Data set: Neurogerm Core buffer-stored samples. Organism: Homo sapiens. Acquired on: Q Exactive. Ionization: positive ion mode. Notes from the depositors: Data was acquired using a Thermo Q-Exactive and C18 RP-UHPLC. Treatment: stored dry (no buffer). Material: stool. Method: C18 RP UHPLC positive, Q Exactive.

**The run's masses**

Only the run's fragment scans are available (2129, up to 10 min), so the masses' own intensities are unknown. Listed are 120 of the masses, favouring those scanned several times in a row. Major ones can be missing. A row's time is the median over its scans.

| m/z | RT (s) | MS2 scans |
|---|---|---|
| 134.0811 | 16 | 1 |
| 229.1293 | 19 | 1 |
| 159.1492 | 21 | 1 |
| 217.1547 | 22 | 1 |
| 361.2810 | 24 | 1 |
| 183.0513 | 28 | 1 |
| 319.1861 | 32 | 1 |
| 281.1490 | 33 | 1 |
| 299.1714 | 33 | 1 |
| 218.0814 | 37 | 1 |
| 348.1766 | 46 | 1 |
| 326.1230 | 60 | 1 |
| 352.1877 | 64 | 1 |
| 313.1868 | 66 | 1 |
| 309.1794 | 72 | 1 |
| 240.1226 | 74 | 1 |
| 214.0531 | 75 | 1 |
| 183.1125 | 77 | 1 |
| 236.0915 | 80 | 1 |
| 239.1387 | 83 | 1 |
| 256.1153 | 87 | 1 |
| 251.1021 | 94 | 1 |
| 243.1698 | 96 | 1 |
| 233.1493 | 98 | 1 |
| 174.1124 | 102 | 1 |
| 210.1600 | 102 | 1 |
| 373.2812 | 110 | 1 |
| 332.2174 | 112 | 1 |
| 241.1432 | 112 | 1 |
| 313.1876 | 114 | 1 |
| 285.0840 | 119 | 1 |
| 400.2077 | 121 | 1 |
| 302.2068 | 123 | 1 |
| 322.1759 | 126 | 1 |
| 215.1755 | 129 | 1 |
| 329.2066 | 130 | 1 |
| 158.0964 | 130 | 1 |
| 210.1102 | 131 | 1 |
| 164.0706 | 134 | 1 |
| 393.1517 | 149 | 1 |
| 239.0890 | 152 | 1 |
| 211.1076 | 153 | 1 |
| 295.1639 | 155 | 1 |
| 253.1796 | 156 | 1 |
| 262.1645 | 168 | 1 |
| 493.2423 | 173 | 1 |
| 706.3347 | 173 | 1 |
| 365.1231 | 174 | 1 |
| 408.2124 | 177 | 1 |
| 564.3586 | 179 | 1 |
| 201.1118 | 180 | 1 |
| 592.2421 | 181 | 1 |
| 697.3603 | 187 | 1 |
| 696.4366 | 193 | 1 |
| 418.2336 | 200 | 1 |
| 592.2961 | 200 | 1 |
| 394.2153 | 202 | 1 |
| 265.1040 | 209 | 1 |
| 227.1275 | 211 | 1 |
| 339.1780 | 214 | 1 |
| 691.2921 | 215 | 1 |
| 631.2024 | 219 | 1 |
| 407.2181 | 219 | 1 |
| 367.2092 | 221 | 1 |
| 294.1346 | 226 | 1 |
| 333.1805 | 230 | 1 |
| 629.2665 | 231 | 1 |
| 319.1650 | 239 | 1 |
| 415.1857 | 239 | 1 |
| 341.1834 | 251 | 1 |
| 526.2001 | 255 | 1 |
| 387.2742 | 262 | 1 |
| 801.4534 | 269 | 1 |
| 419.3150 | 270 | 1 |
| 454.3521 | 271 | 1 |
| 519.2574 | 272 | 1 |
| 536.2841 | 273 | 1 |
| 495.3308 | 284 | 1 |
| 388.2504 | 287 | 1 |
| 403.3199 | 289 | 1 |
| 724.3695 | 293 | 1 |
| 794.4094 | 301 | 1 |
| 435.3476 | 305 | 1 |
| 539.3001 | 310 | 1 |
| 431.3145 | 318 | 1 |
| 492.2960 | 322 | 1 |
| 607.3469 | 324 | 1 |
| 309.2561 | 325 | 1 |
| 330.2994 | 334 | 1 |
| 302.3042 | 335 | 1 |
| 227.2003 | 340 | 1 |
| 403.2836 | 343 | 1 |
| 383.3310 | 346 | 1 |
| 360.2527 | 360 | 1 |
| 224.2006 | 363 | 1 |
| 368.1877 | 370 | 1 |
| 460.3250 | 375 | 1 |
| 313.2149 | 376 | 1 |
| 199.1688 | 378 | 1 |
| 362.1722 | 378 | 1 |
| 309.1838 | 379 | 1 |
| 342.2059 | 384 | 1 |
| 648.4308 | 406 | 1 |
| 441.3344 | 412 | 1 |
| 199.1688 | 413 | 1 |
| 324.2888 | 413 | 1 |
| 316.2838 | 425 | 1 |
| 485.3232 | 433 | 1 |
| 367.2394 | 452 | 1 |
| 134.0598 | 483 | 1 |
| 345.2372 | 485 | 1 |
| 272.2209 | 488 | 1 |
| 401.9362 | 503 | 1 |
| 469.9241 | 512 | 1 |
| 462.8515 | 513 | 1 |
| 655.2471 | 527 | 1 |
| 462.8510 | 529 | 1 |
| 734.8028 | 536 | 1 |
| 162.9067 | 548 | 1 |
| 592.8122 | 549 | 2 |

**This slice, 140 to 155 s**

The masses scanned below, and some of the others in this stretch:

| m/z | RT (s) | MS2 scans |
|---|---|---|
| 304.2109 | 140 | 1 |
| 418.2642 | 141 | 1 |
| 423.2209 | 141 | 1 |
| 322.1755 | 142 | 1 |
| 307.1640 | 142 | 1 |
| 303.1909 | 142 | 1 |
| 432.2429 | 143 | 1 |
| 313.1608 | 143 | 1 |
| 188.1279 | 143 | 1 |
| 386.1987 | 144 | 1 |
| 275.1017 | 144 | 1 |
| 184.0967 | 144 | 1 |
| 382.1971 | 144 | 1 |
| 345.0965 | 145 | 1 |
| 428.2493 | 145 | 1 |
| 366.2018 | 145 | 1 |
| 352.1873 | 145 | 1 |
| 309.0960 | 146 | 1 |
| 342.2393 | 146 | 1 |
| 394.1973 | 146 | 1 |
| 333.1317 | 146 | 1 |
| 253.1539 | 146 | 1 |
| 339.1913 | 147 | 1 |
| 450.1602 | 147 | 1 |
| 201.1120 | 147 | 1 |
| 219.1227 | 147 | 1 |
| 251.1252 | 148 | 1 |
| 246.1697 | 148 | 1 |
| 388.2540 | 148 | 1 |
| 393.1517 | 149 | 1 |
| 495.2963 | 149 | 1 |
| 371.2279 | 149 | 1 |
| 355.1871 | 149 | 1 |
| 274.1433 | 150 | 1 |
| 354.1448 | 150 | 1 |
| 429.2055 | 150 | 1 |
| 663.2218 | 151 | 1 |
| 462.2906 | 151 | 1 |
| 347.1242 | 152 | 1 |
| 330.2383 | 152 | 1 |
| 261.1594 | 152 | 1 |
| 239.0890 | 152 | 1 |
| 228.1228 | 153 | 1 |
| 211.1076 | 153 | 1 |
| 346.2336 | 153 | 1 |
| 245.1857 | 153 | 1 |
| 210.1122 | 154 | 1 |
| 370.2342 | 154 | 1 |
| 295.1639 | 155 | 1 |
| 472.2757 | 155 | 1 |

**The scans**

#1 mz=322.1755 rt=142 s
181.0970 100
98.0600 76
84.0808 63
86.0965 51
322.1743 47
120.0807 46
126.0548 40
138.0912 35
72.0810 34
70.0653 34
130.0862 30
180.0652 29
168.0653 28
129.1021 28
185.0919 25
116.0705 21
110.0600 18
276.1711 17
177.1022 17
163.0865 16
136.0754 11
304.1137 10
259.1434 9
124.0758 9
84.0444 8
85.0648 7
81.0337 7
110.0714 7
The ion is C16H24N3O4+. Confidence 0.99.
Peak formulas, by exact mass: 322.1743 precursor; 276.1711 C15H22N3O2+ loss of CH2O2; 259.1434 C15H19N2O2+ loss of CH5NO2; 185.0919 C8H13N2O3+; 181.0970 C9H13N2O2+; 180.0652 C9H10NO3+; 177.1022 C10H13N2O+; 168.0653 C8H10NO3+; 163.0865 C9H11N2O+; 138.0912 C8H12NO+; 136.0754 C8H10NO+; 130.0862 C6H12NO2+; 129.1021 C6H13N2O+; 126.0548 C6H8NO2+; 124.0758 C7H10NO+; 120.0807 C8H10N+; 116.0705 C5H10NO2+; 110.0714 C5H8N3+; 110.0600 C6H8NO+; 98.0600 C5H8NO+; 86.0965 C5H12N+; 85.0648 C5H9O+; 84.0808 C5H10N+; 84.0444 C4H6NO+; 81.0337 C5H5O+; 72.0810 C4H10N+; 70.0653 C4H8N+

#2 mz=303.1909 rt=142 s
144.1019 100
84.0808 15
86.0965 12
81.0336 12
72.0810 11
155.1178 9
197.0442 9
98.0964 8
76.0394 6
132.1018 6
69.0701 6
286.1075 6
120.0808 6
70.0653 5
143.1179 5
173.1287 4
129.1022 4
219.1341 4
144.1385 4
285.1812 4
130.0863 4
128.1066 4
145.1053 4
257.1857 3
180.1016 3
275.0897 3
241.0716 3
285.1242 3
Likely formula C14H26N2O5 ([M+H]+, ion C14H27N2O5+). Confidence 0.99.
Peak formulas, by exact mass: 173.1287 C8H17N2O2+; 155.1178 C8H15N2O+; 144.1019 C7H14NO2+; 143.1179 C7H15N2O+; 132.1018 C6H14NO2+; 120.0808 C8H10N+; 98.0964 C6H12N+; 86.0965 C5H12N+; 84.0808 C5H10N+; 81.0336 C5H5O+; 76.0394 C2H6NO2+; 72.0810 C4H10N+; 70.0653 C4H8N+; 69.0701 C5H9+

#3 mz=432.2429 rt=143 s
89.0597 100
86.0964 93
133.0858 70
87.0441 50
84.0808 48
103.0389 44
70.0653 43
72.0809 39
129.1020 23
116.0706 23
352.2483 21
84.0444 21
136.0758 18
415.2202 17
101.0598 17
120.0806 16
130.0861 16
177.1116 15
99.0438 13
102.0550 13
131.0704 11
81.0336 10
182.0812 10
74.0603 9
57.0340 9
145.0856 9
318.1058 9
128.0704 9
Fragments with one fitting formula: 136.0758 C8H10NO+, 131.0704 C6H11O3+, 120.0806 C8H10N+, 116.0706 C5H10NO2+, 103.0389 C4H7O3+, 102.0550 C4H8NO2+, 101.0598 C5H9O2+, 89.0597 C4H9O2+, 87.0441 C4H7O2+, 86.0964 C5H12N+, 84.0808 C5H10N+, 84.0444 C4H6NO+, 81.0336 C5H5O+, 74.0603 C3H8NO+, 72.0809 C4H10N+, 70.0653 C4H8N+, 57.0340 C3H5O+. Candidate ion formulas, none certain: C21H38NO6S+ 0.08.

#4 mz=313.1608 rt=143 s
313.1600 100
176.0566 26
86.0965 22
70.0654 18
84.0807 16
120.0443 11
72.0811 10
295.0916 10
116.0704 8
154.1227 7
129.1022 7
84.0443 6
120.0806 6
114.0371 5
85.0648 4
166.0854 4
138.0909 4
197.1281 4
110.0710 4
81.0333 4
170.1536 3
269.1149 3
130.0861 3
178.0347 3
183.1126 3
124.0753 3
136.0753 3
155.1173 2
Fragments with one fitting formula: 129.1022 C6H13N2O+, 116.0704 C5H10NO2+, 110.0710 C5H8N3+, 86.0965 C5H12N+, 85.0648 C5H9O+, 84.0807 C5H10N+, 84.0443 C4H6NO+, 72.0811 C4H10N+, 70.0654 C4H8N+.

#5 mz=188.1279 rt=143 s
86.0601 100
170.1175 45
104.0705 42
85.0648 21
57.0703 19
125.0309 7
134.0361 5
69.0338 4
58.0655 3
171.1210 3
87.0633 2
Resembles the [M+H]+ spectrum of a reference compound (CCCCC(=O)NCCC(=O)O, m/z 174.1125); the precursor differs by +CH2. (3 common, 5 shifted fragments) Formula C9H17NO3, [M+H]+. Reads as one more CH2 (methylated form or homolog). The formula is firmer than the structure.
Peak formulas, by exact mass: 170.1175 C9H16NO2+ loss of H2O; 104.0705 C4H10NO2+ loss of C5H8O; 86.0601 C4H8NO+; 85.0648 C5H9O+; 69.0338 C4H5O+; 57.0703 C4H9+

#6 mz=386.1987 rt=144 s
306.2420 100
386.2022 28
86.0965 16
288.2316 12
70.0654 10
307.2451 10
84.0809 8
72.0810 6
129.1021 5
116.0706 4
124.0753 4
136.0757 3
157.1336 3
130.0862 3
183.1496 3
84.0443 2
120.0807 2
Mass differences fit SO3 to 306.2420. Candidate ion formulas, none certain: C19H32NO5S+ 0.56. Assuming C19H32NO5S+: assigned product ions: 306.2420 C19H32NO2+, 288.2316 C19H30NO+, 86.0965 C5H12N+, 84.0809 C5H10N+, 72.0810 C4H10N+, 70.0654 C4H8N+.

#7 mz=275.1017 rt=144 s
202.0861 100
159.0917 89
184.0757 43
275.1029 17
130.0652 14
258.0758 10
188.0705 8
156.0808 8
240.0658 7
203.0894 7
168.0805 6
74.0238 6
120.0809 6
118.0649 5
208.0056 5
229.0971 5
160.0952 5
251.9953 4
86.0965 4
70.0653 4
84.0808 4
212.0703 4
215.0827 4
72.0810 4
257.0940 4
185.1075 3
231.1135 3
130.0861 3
Best formula C14H14N2O4 as [M+H]+; not identified further.
Peak formulas, by exact mass: 275.1029 precursor; 258.0758 C14H12NO4+ loss of NH3; 240.0658 C14H10NO3+ loss of H2O + NH3; 229.0971 C13H13N2O2+ loss of CH2O2; 212.0703 C13H10NO2+ loss of CH5NO2; 202.0861 C12H12NO2+ loss of C2H3NO2; 188.0705 C11H10NO2+ loss of C3H5NO2; 184.0757 C12H10NO+ loss of C2H5NO3; 168.0805 C12H10N+; 159.0917 C10H11N2+; 156.0808 C11H10N+; 130.0652 C9H8N+; 120.0809 C8H10N+; 118.0649 C8H8N+; 84.0808 C5H10N+; 74.0238 C2H4NO2+; 70.0653 C4H8N+

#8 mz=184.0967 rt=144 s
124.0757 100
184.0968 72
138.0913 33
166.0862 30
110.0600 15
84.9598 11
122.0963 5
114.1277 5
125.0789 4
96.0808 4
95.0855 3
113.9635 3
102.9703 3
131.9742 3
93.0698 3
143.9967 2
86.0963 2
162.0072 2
Likely formula C9H13NO3 ([M+H]+, ion C9H14NO3+). Confidence 0.91.
Peak formulas, by exact mass: 184.0968 precursor; 166.0862 C9H12NO2+ loss of H2O; 138.0913 C8H12NO+ loss of CH2O2; 124.0757 C7H10NO+ loss of C2H4O2; 122.0963 C8H12N+ loss of CH2O3; 110.0600 C6H8NO+ loss of C3H6O2; 96.0808 C6H10N+ loss of C3H4O3
Chance of each structure for C9H13NO3 [M+H]+: 0.07 CC1(C)OC(=O)C2C(=O)NCCC21; 0.04 O=C(O)CC12CCCN1C(=O)CC2 (in silico); 0.89 not listed

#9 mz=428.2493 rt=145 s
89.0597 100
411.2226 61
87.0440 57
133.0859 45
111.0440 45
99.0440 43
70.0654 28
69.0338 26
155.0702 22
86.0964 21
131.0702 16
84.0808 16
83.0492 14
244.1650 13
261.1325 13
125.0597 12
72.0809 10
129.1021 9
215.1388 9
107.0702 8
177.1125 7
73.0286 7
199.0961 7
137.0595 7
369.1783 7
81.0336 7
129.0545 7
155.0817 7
The ion is C18H38NO10+. Confidence 0.94.
Peak formulas, by exact mass: 411.2226 C18H35O10+ loss of NH3; 199.0961 C10H15O4+; 177.1125 C8H17O4+; 155.0702 C8H11O3+; 137.0595 C8H9O2+; 133.0859 C6H13O3+; 131.0702 C6H11O3+; 129.0545 C6H9O3+; 125.0597 C7H9O2+; 111.0440 C6H7O2+; 107.0702 C4H11O3+; 99.0440 C5H7O2+; 89.0597 C4H9O2+; 87.0440 C4H7O2+; 83.0492 C5H7O+; 81.0336 C5H5O+; 73.0286 C3H5O2+; 69.0338 C4H5O+

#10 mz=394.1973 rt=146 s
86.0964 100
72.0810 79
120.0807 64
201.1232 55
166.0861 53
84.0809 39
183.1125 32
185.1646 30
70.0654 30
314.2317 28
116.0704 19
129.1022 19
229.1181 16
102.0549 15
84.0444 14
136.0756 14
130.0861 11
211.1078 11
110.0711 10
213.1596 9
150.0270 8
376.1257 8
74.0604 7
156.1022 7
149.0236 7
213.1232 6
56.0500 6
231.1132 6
Likely formula C19H27N3O6 ([M+H]+, ion C19H28N3O6+). Confidence 0.97.
Peak formulas, by exact mass: 231.1132 C13H15N2O2+; 229.1181 C10H17N2O4+; 213.1596 C11H21N2O2+; 213.1232 C10H17N2O3+; 211.1078 C10H15N2O3+; 201.1232 C9H17N2O3+; 185.1646 C10H21N2O+; 183.1125 C9H15N2O2+; 166.0861 C9H12NO2+; 156.1022 C8H14NO2+; 149.0236 C8H5O3+; 136.0756 C8H10NO+; 130.0861 C6H12NO2+; 129.1022 C6H13N2O+; 120.0807 C8H10N+; 116.0704 C5H10NO2+; 110.0711 C5H8N3+; 102.0549 C4H8NO2+; 86.0964 C5H12N+; 84.0809 C5H10N+; 84.0444 C4H6NO+; 74.0604 C3H8NO+; 72.0810 C4H10N+; 70.0654 C4H8N+; 56.0500 C3H6N+
Chance of each structure for C19H27N3O6 [M+H]+: 0.47 Val-Glu-Phe, CC(C)C(N)C(=O)NC(CCC(=O)O)C(=O)NC(Cc1ccccc1)C(=O)O; 0.18 Glu-Val-Phe, CC(C)C(NC(=O)C(N)CCC(=O)O)C(=O)NC(Cc1ccccc1)C(=O)O; 0.35 not listed

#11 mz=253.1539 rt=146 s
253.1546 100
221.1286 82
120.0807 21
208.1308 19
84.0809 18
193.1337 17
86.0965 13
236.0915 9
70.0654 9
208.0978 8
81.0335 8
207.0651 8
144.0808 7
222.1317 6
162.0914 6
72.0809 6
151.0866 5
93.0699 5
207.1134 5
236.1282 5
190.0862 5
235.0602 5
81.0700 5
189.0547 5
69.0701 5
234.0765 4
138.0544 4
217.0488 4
Ion formula probably C13H21N2O3+. May be an in-source fragment. Confidence 0.54.
Peak formulas, by exact mass: 253.1546 precursor; 236.1282 C13H18NO3+ loss of NH3; 221.1286 C12H17N2O2+ loss of CH4O; 208.0978 C11H14NO3+ loss of C2H7N; 207.1134 C11H15N2O2+ loss of C2H6O; 193.1337 C11H17N2O+ loss of C2H4O2; 190.0862 C11H12NO2+; 162.0914 C10H12NO+ loss of C3H9NO2; 151.0866 C8H11N2O+; 144.0808 C10H10N+; 138.0544 C7H8NO2+; 120.0807 C8H10N+; 93.0699 C7H9+; 86.0965 C5H12N+; 84.0809 C5H10N+; 81.0700 C6H9+; 81.0335 C5H5O+; 72.0809 C4H10N+; 70.0654 C4H8N+; 69.0701 C5H9+

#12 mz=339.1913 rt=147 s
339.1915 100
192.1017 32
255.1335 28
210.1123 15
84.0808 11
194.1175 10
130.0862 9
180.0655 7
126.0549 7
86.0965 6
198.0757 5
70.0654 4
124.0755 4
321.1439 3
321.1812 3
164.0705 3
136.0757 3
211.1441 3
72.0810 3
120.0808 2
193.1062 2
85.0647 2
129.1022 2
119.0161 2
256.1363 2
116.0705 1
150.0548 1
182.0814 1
Ion formula probably C17H27N2O5+. Confidence 0.51.
Peak formulas, by exact mass: 339.1915 precursor; 321.1812 C17H25N2O4+ loss of H2O; 255.1335 C12H19N2O4+ loss of C5H8O; 211.1441 C11H19N2O2+; 210.1123 C11H16NO3+; 198.0757 C9H12NO4+; 194.1175 C11H16NO2+; 192.1017 C11H14NO2+; 182.0814 C9H12NO3+; 180.0655 C9H10NO3+; 164.0705 C9H10NO2+; 150.0548 C8H8NO2+; 136.0757 C8H10NO+; 130.0862 C6H12NO2+; 129.1022 C6H13N2O+; 126.0549 C6H8NO2+; 124.0755 C7H10NO+; 120.0808 C8H10N+; 116.0705 C5H10NO2+; 86.0965 C5H12N+; 85.0647 C5H9O+; 84.0808 C5H10N+; 72.0810 C4H10N+; 70.0654 C4H8N+

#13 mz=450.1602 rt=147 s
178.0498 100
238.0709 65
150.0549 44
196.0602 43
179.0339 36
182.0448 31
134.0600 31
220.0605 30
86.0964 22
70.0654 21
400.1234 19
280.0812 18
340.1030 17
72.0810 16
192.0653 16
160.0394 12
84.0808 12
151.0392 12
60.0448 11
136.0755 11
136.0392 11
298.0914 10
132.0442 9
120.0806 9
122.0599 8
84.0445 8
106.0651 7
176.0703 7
The ion is C18H28NO12+. Confidence 0.92. Class: Carboxylic acids and derivatives.
Peak formulas, by exact mass: 400.1234 C17H22NO10+; 340.1030 C15H18NO8+; 298.0914 C13H16NO7+; 238.0709 C11H12NO5+; 220.0605 C11H10NO4+; 196.0602 C9H10NO4+; 192.0653 C10H10NO3+; 182.0448 C8H8NO4+; 179.0339 C9H7O4+; 178.0498 C9H8NO3+; 176.0703 C10H10NO2+; 160.0394 C9H6NO2+; 151.0392 C8H7O3+; 150.0549 C8H8NO2+; 136.0755 C8H10NO+; 136.0392 C7H6NO2+; 134.0600 C8H8NO+; 132.0442 C8H6NO+; 122.0599 C7H8NO+; 120.0806 C8H10N+; 106.0651 C7H8N+; 86.0964 C5H12N+; 84.0808 C5H10N+; 84.0445 C4H6NO+; 72.0810 C4H10N+; 70.0654 C4H8N+; 60.0448 C2H6NO+

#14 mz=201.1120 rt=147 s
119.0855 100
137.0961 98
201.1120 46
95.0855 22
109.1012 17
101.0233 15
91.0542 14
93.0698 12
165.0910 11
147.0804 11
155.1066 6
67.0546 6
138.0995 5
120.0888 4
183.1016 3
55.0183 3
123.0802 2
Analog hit: Azelaic acid | O=C(O)CCCCCCCC(=O)O | [M+H]+ | delta +12.0000 | +C. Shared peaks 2, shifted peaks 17. Likely C10H16O4, observed as [M+H]+. The formula is firmer than the structure.
Peak formulas, by exact mass: 201.1120 precursor; 183.1016 C10H15O3+ loss of H2O; 165.0910 C10H13O2+ loss of 2 H2O; 155.1066 C9H15O2+ loss of CH2O2; 147.0804 C10H11O+ loss of 3 H2O; 137.0961 C9H13O+ loss of CH2O2 + H2O; 123.0802 C8H11O+ loss of C2H6O3; 119.0855 C9H11+; 109.1012 C8H13+ loss of C2H4O4; 95.0855 C7H11+; 93.0698 C7H9+; 91.0542 C7H7+; 67.0546 C5H7+; 55.0183 C3H3O+

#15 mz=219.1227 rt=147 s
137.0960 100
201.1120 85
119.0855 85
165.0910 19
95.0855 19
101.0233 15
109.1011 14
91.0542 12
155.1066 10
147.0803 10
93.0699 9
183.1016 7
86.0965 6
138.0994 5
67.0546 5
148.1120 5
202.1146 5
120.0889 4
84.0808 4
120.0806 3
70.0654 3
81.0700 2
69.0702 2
[M+H]+ of C10H18O5; a weak lead is 4-hydroxydecanedioic acid, O=C(O)CCCCCC(O)CCC(=O)O or something close to it. Confidence 0.69. Class: Hydroxy acids and derivatives.
Peak formulas, by exact mass: 201.1120 C10H17O4+ loss of H2O; 183.1016 C10H15O3+ loss of 2 H2O; 165.0910 C10H13O2+ loss of 3 H2O; 155.1066 C9H15O2+ loss of CH2O2 + H2O; 147.0803 C10H11O+; 137.0960 C9H13O+; 119.0855 C9H11+; 109.1011 C8H13+; 101.0233 C4H5O3+; 95.0855 C7H11+; 93.0699 C7H9+; 91.0542 C7H7+; 67.0546 C5H7+

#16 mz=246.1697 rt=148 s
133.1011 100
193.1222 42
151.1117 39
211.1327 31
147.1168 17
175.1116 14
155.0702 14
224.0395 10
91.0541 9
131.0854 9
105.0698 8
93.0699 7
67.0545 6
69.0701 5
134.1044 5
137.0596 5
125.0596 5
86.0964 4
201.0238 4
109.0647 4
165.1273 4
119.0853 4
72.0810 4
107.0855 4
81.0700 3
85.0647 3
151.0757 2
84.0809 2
Likely formula C12H20O4 ([M+NH4]+, ion C12H24NO4+). Confidence 0.99.
Peak formulas, by exact mass: 211.1327 C12H19O3+ loss of H2O + NH3; 193.1222 C12H17O2+ loss of 2 H2O + NH3; 175.1116 C12H15O+; 151.1117 C10H15O+; 147.1168 C11H15+; 133.1011 C10H13+; 131.0854 C10H11+; 125.0596 C7H9O2+; 109.0647 C7H9O+; 105.0698 C8H9+; 93.0699 C7H9+; 91.0541 C7H7+; 69.0701 C5H9+; 67.0545 C5H7+
Chance of each structure for C12H20O4 [M+NH4]+: 0.19 11-hydroxy-9,10-dihydrojasmonic acid, CC(O)CCCC1C(=O)CCC1CC(=O)O; 0.03 12-hydroxy-9,10-dihydrojasmonic acid, O=C(O)CC1CCC(=O)C1CCCCCO; 0.78 not listed

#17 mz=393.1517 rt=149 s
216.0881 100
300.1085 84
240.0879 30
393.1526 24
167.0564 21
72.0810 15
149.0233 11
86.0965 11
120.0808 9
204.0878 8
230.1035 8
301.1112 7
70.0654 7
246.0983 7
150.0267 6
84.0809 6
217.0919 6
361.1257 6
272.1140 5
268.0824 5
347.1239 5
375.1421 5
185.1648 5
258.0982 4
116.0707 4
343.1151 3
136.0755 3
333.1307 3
Tentatively COC(=O)NC(C(=O)OC)C(O)Cc1c(C)nc2n(C)c3nc[nH]c3c(=O)n12 (C16H20N6O6, [M+H]+). Confidence 0.64.
Peak formulas, by exact mass: 393.1526 precursor; 375.1421 C16H19N6O5+ loss of H2O; 361.1257 C15H17N6O5+ loss of CH4O; 300.1085 C14H14N5O3+ loss of C2H7NO3; 240.0879 C12H10N5O+; 230.1035 C11H12N5O+; 216.0881 C10H10N5O+; 204.0878 C9H10N5O+; 167.0564 C6H7N4O2+; 149.0233 C8H5O3+; 120.0808 C8H10N+; 86.0965 C5H12N+; 84.0809 C5H10N+; 72.0810 C4H10N+; 70.0654 C4H8N+
Chance of each structure for C16H20N6O6 [M+H]+: 0.64 COC(=O)NC(C(=O)OC)C(O)Cc1c(C)nc2n(C)c3nc[nH]c3c(=O)n12; 0.03 COC(=O)NC(CC(O)c1c(C)nc2n(C)c3nc[nH]c3c(=O)n12)C(=O)OC (in silico); 0.33 not listed

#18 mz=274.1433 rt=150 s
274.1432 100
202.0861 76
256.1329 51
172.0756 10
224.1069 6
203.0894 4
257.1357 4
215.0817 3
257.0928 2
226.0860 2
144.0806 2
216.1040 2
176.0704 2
Likely formula C16H19NO3 ([M+H]+, ion C16H20NO3+). Confidence 0.83. Class: Quinolines and derivatives.
Peak formulas, by exact mass: 274.1432 precursor; 256.1329 C16H18NO2+ loss of H2O; 224.1069 C15H14NO+; 202.0861 C12H12NO2+ loss of C4H8O; 172.0756 C11H10NO+
Chance of each structure: 0.08 Edulinine, COc1c(CC(O)C(C)(C)O)c(=O)n(C)c2ccccc12 as [M+H-H2O]+; 0.07 Orijanone, COc1c(CC(=O)C(C)C)c(=O)n(C)c2ccccc12 as [M+H]+; 0.04 COc1c2c(nc3c(C)cccc13)OC(C(C)(C)O)C2 as [M+H]+ (in silico); 0.04 COc1c(CC2OC2(C)C)c(=O)n(C)c2ccccc12 as [M+H]+; 0.77 not listed

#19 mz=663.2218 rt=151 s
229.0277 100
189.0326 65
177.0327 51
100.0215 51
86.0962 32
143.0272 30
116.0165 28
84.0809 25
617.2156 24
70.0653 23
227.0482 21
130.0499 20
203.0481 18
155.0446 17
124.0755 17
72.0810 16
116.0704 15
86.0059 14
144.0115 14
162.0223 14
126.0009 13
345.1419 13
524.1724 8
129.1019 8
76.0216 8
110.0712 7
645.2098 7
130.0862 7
Mass differences fit CH2O2 to 617.2156. Fragments with one fitting formula: 155.0446 C6H7N2O3+, 130.0862 C6H12NO2+, 130.0499 C5H8NO3+, 116.0704 C5H10NO2+, 110.0712 C5H8N3+, 86.0962 C5H12N+, 84.0809 C5H10N+, 72.0810 C4H10N+, 70.0653 C4H8N+.

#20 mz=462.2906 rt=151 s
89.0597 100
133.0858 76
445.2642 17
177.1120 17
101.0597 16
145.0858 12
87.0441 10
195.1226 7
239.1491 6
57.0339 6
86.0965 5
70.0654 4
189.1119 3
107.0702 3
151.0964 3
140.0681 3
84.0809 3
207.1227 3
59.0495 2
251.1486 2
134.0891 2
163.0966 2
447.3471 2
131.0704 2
The ion is C19H44NO11+. Confidence 0.98.
Peak formulas, by exact mass: 445.2642 C19H41O11+ loss of NH3; 239.1491 C10H23O6+; 195.1226 C8H19O5+; 177.1120 C8H17O4+; 145.0858 C7H13O3+; 133.0858 C6H13O3+; 101.0597 C5H9O2+; 89.0597 C4H9O2+; 87.0441 C4H7O2+; 57.0339 C3H5O+

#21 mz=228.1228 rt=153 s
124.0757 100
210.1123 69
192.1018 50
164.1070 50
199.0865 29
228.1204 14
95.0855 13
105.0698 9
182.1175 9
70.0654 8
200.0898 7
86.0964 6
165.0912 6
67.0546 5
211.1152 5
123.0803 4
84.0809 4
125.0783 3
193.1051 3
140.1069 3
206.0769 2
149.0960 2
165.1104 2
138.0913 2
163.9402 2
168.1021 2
Likely formula C11H17NO4 ([M+H]+, ion C11H18NO4+). Confidence 0.88.
Peak formulas, by exact mass: 228.1204 precursor; 210.1123 C11H16NO3+ loss of H2O; 192.1018 C11H14NO2+ loss of 2 H2O; 182.1175 C10H16NO2+ loss of CH2O2; 165.0912 C10H13O2+ loss of CH5NO2; 164.1070 C10H14NO+ loss of CH2O2 + H2O; 124.0757 C7H10NO+; 123.0803 C8H11O+; 105.0698 C8H9+; 95.0855 C7H11+; 86.0964 C5H12N+; 84.0809 C5H10N+; 70.0654 C4H8N+; 67.0546 C5H7+

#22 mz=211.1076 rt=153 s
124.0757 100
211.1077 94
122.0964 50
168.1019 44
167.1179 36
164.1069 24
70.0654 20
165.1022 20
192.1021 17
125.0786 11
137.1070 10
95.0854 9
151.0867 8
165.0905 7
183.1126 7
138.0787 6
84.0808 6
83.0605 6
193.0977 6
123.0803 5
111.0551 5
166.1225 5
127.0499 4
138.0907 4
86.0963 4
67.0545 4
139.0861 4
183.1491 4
The ion is C10H15N2O3+. Confidence 0.94.
Peak formulas, by exact mass: 211.1077 precursor; 193.0977 C10H13N2O2+ loss of H2O; 183.1126 C9H15N2O2+ loss of CO; 168.1019 C9H14NO2+ loss of HNCO; 167.1179 C9H15N2O+ loss of CO2; 165.1022 C9H13N2O+ loss of CH2O2; 151.0867 C8H11N2O+ loss of C2H4O2; 137.1070 C8H13N2+ loss of C2H2O3; 127.0499 C5H7N2O2+ loss of C5H8O; 124.0757 C7H10NO+ loss of C3H5NO2; 123.0803 C8H11O+ loss of C2H4N2O2; 122.0964 C8H12N+ loss of C2H3NO3; 111.0551 C5H7N2O+; 95.0854 C7H11+; 84.0808 C5H10N+; 83.0605 C4H7N2+; 70.0654 C4H8N+

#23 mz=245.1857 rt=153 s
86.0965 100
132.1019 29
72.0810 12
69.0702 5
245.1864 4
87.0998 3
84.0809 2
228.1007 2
[M+H]+ of H-Leu-Ile-OH (C12H24N2O3); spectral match. CCC(C)C(NC(=O)C(N)CC(C)C)C(=O)O No standard was run, so an isomer is possible.
Peak formulas, by exact mass: 245.1864 precursor; 132.1019 C6H14NO2+; 86.0965 C5H12N+; 84.0809 C5H10N+; 72.0810 C4H10N+; 69.0702 C5H9+

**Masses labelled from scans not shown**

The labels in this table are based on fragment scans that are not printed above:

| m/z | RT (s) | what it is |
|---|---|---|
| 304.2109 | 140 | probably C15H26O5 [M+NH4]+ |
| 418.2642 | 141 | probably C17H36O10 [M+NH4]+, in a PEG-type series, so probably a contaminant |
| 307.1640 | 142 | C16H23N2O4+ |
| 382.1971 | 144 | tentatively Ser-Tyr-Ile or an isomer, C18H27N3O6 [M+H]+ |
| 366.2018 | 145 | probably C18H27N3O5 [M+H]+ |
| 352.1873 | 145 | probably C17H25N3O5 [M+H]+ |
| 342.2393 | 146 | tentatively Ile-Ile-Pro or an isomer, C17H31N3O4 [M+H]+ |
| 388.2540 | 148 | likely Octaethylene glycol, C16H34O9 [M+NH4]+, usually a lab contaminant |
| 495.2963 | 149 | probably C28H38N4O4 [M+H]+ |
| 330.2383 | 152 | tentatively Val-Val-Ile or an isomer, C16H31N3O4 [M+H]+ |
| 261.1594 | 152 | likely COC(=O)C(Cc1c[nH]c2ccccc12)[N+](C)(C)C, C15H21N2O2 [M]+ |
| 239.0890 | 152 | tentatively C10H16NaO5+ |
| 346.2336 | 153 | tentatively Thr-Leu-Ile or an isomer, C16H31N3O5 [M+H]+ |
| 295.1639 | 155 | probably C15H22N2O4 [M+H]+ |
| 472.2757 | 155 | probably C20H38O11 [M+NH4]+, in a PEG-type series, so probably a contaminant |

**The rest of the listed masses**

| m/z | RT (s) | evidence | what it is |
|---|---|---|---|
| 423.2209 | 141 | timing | probably [M+Na]+ of the molecule that gives 418.2642 (C17H36O10), in a PEG-type series, so probably a contaminant |
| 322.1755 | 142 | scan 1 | C16H24N3O4+ |
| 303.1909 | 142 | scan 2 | probably C14H26N2O5 [M+H]+ |
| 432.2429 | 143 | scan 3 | unknown |
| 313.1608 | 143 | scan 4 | unknown |
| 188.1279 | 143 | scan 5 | probably C9H17NO3 [M+H]+ |
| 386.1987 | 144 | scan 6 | unknown |
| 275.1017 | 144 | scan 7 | probably C14H14N2O4 [M+H]+ |
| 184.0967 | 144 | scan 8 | probably C9H13NO3 [M+H]+ |
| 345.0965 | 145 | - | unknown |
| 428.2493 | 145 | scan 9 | C18H38NO10+, in a PEG-type series, so probably a contaminant |
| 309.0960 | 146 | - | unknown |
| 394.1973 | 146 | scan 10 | probably C19H27N3O6 [M+H]+ |
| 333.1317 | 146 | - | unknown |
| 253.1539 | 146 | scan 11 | tentatively C13H21N2O3+ |
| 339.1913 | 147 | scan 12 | tentatively C17H27N2O5+ |
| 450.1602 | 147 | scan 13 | C18H28NO12+ |
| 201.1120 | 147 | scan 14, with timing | probably [M+H-H2O]+ of the molecule that gives 219.1227 (tentatively 4-hydroxydecanedioic acid or an isomer) |
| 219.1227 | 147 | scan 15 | tentatively 4-hydroxydecanedioic acid or an isomer, C10H18O5 [M+H]+ |
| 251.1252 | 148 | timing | probably [M+Na]+ of the molecule that gives 246.1697 (C12H20O4) |
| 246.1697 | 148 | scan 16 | probably C12H20O4 [M+NH4]+ |
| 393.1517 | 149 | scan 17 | tentatively COC(=O)NC(C(=O)OC)C(O)Cc1c(C)nc2n(C)c3nc[nH]c3c(=O)n12, C16H20N6O6 [M+H]+ |
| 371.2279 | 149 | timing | probably [M+H]+ of the molecule that gives 388.2540 (likely Octaethylene glycol), usually a lab contaminant |
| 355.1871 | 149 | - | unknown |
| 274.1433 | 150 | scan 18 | probably C16H19NO3 [M+H]+ |
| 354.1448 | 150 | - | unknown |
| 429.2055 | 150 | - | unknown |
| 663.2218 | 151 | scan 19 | unknown |
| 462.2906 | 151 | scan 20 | C19H44NO11+, in a PEG-type series, so probably a contaminant |
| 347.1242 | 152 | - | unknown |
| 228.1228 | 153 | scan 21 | probably C11H17NO4 [M+H]+ |
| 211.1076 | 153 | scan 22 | C10H15N2O3+ |
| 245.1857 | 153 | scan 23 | putatively H-Leu-Ile-OH or an isomer, C12H24N2O3 [M+H]+ |
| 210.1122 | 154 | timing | probably [M+H-H2O]+ of the molecule that gives 228.1228 (C11H17NO4) |
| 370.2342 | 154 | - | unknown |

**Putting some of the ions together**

- At 141 s, 2 masses probably come from one molecule, C17H36O10, in a PEG-type series, so probably a contaminant: 418.2642 [M+NH4]+ and 423.2209 [M+Na]+.
- At 147 s, 2 masses probably come from one molecule, tentatively 4-hydroxydecanedioic acid or an isomer (C10H18O5): 219.1227 [M+H]+ and 201.1120 [M+H-H2O]+.
- At 148 s, 2 masses probably come from one molecule, C12H20O4: 246.1697 [M+NH4]+ and 251.1252 [M+Na]+.
- At 148 s, 2 masses probably come from one molecule, likely Octaethylene glycol (C16H34O9), usually a lab contaminant: 388.2540 [M+NH4]+ and 371.2279 [M+H]+.
- At 153 s, 2 masses probably come from one molecule, C11H17NO4: 228.1228 [M+H]+ and 210.1122 [M+H-H2O]+.